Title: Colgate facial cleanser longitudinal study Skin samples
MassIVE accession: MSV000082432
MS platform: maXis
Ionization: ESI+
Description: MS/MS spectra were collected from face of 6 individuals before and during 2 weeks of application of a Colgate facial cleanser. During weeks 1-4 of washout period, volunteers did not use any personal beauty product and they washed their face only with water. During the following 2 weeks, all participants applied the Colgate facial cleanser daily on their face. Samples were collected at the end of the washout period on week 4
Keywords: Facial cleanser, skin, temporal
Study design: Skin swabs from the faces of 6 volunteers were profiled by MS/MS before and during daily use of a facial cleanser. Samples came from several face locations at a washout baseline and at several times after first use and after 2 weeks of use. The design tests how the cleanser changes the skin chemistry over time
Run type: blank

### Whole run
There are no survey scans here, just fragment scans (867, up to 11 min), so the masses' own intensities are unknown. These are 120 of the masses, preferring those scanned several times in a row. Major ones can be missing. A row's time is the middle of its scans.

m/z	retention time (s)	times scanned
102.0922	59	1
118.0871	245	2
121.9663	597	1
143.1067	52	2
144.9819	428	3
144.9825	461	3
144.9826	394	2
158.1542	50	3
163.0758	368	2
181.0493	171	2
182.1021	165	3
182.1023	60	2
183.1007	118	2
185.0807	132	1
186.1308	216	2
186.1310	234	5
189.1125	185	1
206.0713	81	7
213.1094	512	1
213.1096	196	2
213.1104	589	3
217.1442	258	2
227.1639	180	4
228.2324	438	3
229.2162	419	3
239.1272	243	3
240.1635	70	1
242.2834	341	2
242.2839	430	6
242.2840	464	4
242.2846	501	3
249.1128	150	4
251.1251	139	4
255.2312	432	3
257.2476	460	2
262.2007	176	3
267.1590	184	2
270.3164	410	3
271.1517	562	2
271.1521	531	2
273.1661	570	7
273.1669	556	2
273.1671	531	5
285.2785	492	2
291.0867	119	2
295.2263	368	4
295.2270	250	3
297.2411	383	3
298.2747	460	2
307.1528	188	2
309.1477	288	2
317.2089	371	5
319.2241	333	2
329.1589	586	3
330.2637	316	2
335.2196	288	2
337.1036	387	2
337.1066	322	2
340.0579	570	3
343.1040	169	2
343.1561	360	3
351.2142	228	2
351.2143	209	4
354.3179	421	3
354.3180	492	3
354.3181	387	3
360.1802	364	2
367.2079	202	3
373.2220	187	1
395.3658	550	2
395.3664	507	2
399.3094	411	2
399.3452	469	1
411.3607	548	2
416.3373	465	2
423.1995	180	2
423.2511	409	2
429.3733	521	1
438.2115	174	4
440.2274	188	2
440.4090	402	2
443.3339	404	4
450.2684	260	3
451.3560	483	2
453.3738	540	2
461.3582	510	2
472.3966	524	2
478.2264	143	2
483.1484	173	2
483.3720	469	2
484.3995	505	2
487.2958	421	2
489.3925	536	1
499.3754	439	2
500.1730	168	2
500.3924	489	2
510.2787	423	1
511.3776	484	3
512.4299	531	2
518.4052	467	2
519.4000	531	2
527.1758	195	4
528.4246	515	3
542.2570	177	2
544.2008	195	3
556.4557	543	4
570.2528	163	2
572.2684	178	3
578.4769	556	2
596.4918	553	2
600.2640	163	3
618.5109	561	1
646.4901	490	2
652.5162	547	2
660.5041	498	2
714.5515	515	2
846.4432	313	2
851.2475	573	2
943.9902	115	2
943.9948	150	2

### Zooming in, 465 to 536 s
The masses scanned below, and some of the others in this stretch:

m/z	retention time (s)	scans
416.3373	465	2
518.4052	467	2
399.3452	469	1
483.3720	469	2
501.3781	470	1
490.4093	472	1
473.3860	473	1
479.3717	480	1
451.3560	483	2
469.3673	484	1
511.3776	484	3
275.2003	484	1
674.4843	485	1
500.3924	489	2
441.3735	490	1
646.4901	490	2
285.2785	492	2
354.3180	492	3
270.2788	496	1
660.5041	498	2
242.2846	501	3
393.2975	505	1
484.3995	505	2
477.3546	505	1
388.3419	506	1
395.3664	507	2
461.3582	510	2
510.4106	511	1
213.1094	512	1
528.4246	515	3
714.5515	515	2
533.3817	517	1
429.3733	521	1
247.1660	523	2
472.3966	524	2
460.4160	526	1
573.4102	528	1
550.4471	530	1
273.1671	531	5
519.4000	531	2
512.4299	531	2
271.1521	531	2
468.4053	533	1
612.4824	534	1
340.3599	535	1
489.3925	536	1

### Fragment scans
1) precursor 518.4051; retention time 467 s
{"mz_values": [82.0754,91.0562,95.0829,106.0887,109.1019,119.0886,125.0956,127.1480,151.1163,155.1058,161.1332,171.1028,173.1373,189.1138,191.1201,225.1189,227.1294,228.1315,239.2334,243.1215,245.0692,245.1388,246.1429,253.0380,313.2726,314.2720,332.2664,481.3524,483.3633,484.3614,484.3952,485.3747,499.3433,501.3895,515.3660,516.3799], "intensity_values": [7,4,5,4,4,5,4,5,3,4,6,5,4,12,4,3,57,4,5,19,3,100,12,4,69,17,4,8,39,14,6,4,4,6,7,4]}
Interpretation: Composition C28H56NO7+; not identified further. Likely class: Glycerolipids.

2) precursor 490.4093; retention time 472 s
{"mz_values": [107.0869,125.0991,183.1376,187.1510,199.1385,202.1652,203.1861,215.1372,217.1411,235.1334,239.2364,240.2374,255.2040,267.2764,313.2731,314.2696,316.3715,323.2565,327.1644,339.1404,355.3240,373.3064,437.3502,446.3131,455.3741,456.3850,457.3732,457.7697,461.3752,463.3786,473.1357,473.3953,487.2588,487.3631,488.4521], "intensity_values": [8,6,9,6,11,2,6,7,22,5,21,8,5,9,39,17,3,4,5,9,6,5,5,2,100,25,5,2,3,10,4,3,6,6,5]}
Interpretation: Losses from the precursor: H2O + NH3 to 455.3741. Tentative composition C27H56NO6+.

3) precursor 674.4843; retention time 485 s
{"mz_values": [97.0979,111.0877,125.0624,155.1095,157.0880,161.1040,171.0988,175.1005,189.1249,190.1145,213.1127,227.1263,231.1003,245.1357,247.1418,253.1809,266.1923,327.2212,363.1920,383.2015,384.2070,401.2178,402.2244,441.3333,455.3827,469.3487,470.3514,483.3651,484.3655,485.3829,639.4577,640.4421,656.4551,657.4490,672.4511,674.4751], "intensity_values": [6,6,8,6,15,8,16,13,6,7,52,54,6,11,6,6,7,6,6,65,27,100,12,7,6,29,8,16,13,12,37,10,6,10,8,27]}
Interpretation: Fragment formulas: 401.2178 C20H33O8+, 227.1263 C12H19O4+, 213.1127 C11H17O4+. Tentative composition C36H68NO10+.

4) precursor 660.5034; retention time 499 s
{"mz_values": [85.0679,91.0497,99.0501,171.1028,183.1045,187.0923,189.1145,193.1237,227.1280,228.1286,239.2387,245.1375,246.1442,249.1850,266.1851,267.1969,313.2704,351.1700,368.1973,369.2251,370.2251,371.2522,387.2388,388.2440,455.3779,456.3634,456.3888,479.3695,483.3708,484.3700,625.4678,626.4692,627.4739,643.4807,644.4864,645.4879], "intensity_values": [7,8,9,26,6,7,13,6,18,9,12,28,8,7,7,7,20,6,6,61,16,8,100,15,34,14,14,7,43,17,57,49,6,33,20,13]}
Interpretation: Composition C36H70NO9+; not identified further.

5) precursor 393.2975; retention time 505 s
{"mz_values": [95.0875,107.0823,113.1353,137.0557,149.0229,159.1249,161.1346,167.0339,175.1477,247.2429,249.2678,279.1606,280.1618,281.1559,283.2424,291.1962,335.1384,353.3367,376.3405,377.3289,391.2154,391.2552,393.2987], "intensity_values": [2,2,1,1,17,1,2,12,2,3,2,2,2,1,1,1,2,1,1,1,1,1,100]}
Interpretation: Composition C24H41O4+; not identified further.

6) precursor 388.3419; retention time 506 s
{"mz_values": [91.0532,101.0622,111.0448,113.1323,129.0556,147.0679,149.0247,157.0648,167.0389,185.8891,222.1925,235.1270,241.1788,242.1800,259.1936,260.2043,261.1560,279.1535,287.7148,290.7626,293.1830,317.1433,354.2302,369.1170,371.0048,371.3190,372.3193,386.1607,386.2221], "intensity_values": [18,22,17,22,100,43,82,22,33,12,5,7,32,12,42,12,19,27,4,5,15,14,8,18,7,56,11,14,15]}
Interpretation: Tentative composition C22H46NO4+. This ion alone may not settle the call.

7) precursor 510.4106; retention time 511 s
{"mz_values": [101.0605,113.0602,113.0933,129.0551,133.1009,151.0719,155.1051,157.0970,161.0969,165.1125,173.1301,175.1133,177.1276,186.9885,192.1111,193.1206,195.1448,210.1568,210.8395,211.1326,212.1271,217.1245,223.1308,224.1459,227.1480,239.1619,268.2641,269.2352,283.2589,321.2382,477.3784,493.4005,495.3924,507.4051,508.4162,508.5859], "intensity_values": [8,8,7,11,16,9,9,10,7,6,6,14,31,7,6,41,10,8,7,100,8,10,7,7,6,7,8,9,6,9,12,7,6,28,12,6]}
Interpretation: Small ions: 133.1009 C10H13+, 101.0605 C5H9O2+. No formula scored well. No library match.

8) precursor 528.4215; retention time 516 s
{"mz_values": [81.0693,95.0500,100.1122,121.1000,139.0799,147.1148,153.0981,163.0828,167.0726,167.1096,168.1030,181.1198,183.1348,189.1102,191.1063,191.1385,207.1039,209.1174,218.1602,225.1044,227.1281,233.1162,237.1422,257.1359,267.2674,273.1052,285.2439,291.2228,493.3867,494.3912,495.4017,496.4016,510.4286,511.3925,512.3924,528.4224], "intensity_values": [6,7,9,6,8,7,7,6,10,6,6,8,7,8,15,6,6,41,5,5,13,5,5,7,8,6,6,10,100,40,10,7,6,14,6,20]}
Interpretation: Losses from the precursor: NH3 to 511.3925, H2O + NH3 to 493.3867. Small ions: 168.1030 C9H14NO2+, 100.1122 C6H14N+, 95.0500 C6H7O+. No formula scored well. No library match.

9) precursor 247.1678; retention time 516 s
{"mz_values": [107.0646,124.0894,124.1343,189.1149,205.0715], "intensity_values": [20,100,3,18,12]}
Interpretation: Tentative composition C12H19N6+. A better scan would help confirm this. Much of the strong signal is not assigned to this ion.

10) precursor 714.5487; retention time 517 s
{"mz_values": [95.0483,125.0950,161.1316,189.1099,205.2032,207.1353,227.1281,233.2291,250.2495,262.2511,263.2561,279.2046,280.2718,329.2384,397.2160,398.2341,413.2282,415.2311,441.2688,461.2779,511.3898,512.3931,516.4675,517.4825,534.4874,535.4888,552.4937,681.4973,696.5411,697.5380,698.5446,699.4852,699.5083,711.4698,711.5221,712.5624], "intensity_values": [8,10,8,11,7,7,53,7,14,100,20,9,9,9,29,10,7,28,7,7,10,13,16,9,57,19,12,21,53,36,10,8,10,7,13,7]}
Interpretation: Losses from the precursor: H2O to 696.5411, C6H10O5 to 552.4937, C6H12O6 to 534.4874. Assigned product ions: 696.5411 C40H74NO8+, 534.4874 C34H64NO3+, 262.2511 C18H32N+, 227.1281 C12H19O4+. Likely formula C40H75NO9 ([M+H]+, ion C40H76NO9+). Likely class: Sphingolipids.

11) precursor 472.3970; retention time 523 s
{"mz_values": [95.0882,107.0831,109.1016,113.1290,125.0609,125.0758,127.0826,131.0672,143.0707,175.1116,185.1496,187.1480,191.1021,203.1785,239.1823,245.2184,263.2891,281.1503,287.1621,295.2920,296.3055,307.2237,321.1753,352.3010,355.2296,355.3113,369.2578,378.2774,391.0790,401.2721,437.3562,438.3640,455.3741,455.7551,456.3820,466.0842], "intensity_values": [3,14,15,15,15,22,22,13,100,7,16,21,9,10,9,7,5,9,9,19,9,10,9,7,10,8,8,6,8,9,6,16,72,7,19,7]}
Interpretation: Tentative composition C27H54NO5+. This ion alone may not settle the call.

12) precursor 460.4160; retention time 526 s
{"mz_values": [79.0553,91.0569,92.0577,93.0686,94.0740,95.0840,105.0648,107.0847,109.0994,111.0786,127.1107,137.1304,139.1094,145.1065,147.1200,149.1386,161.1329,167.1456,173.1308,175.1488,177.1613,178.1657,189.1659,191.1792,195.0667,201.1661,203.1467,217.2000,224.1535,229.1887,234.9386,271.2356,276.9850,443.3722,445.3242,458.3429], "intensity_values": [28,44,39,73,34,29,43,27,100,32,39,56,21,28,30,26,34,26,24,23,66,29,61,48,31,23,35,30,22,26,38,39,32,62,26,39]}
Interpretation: Tentative composition C30H54NO2+. Much of the strong signal is not assigned to this ion.

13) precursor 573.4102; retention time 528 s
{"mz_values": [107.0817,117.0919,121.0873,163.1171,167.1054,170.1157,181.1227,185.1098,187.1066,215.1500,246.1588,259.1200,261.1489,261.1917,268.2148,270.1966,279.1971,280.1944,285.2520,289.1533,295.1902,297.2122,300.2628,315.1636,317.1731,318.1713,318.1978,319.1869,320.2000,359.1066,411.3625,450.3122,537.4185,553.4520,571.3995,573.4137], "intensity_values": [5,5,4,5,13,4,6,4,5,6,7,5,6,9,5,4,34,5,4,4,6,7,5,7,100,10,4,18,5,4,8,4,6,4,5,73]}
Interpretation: Tentative composition C33H58NaO6+. A better scan would help confirm this.

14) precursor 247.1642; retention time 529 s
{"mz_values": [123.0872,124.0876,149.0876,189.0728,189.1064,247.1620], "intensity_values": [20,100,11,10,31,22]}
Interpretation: Tentative composition C11H23N2O4+. A better scan would help confirm this.

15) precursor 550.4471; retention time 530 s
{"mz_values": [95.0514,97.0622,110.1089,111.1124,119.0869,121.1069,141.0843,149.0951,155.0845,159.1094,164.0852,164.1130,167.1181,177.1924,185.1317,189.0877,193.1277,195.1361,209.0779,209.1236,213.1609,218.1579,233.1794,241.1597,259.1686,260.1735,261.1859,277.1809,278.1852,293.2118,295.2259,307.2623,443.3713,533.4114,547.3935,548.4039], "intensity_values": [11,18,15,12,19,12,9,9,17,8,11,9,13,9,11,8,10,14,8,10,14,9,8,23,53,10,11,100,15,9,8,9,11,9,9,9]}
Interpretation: Tentative composition C33H60NO5+.

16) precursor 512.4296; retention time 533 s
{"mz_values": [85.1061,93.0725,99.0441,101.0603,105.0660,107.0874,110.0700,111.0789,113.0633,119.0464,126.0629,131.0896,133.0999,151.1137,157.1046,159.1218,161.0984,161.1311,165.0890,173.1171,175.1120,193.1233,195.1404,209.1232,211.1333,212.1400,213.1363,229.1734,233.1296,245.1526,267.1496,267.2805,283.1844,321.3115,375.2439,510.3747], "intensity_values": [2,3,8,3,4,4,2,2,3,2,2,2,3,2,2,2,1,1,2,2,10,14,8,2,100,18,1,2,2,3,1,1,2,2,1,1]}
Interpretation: Tentative composition C30H58NO5+.

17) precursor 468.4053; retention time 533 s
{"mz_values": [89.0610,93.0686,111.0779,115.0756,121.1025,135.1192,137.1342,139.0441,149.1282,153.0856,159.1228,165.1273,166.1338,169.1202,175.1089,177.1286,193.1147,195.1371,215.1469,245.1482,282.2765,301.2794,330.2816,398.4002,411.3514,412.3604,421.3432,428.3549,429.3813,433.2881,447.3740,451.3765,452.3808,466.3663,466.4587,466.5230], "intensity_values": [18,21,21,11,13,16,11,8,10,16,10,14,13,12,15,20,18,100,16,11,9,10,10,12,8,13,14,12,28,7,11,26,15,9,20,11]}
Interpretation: Losses from the precursor: NH3 to 451.3765. Assigned product ions: 451.3765 C28H51O4+, 195.1371 C12H19O2+, 93.0686 C7H9+. Tentative composition C28H54NO4+.

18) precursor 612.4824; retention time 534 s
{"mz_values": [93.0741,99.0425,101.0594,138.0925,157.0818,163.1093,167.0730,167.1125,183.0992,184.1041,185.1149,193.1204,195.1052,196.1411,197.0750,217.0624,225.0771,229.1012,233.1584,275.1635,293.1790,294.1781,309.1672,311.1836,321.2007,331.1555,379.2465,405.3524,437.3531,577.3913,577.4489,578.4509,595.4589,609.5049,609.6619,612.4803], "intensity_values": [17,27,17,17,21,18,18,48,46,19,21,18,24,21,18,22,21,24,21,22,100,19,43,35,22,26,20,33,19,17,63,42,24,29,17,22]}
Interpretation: Losses from the precursor: NH3 to 595.4589, H2O + NH3 to 577.4489. Tentative composition C35H66NO7+.

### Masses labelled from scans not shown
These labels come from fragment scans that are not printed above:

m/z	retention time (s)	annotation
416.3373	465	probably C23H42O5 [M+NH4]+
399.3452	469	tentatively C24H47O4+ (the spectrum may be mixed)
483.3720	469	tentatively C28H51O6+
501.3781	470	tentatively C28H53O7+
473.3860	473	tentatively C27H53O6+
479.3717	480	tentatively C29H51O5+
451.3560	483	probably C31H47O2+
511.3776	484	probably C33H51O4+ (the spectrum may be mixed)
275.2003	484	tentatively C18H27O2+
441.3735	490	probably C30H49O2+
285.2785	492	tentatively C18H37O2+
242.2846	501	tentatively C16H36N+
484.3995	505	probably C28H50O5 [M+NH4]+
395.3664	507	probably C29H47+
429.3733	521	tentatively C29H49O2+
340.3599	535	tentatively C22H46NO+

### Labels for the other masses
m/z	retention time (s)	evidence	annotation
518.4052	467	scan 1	C28H56NO7+
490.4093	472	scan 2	tentatively C27H56NO6+
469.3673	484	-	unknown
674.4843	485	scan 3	tentatively C36H68NO10+
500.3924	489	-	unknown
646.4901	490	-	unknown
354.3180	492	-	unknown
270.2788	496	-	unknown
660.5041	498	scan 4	C36H70NO9+
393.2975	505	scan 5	C24H41O4+
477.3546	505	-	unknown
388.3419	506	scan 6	tentatively C22H46NO4+
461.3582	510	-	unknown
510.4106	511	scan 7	unknown
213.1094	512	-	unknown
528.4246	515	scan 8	unknown
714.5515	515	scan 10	probably C40H75NO9 [M+H]+
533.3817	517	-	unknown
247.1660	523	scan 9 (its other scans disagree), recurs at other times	tentatively C12H19N6+ (the spectrum may be mixed) (perhaps background, or a peak's tail)
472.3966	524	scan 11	tentatively C27H54NO5+
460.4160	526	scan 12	tentatively C30H54NO2+ (the spectrum may be mixed)
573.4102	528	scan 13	tentatively C33H58NaO6+
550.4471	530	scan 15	tentatively C33H60NO5+
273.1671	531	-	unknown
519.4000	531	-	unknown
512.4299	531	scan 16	tentatively C30H58NO5+
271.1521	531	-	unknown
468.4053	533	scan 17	tentatively C28H54NO4+
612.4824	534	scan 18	tentatively C35H66NO7+
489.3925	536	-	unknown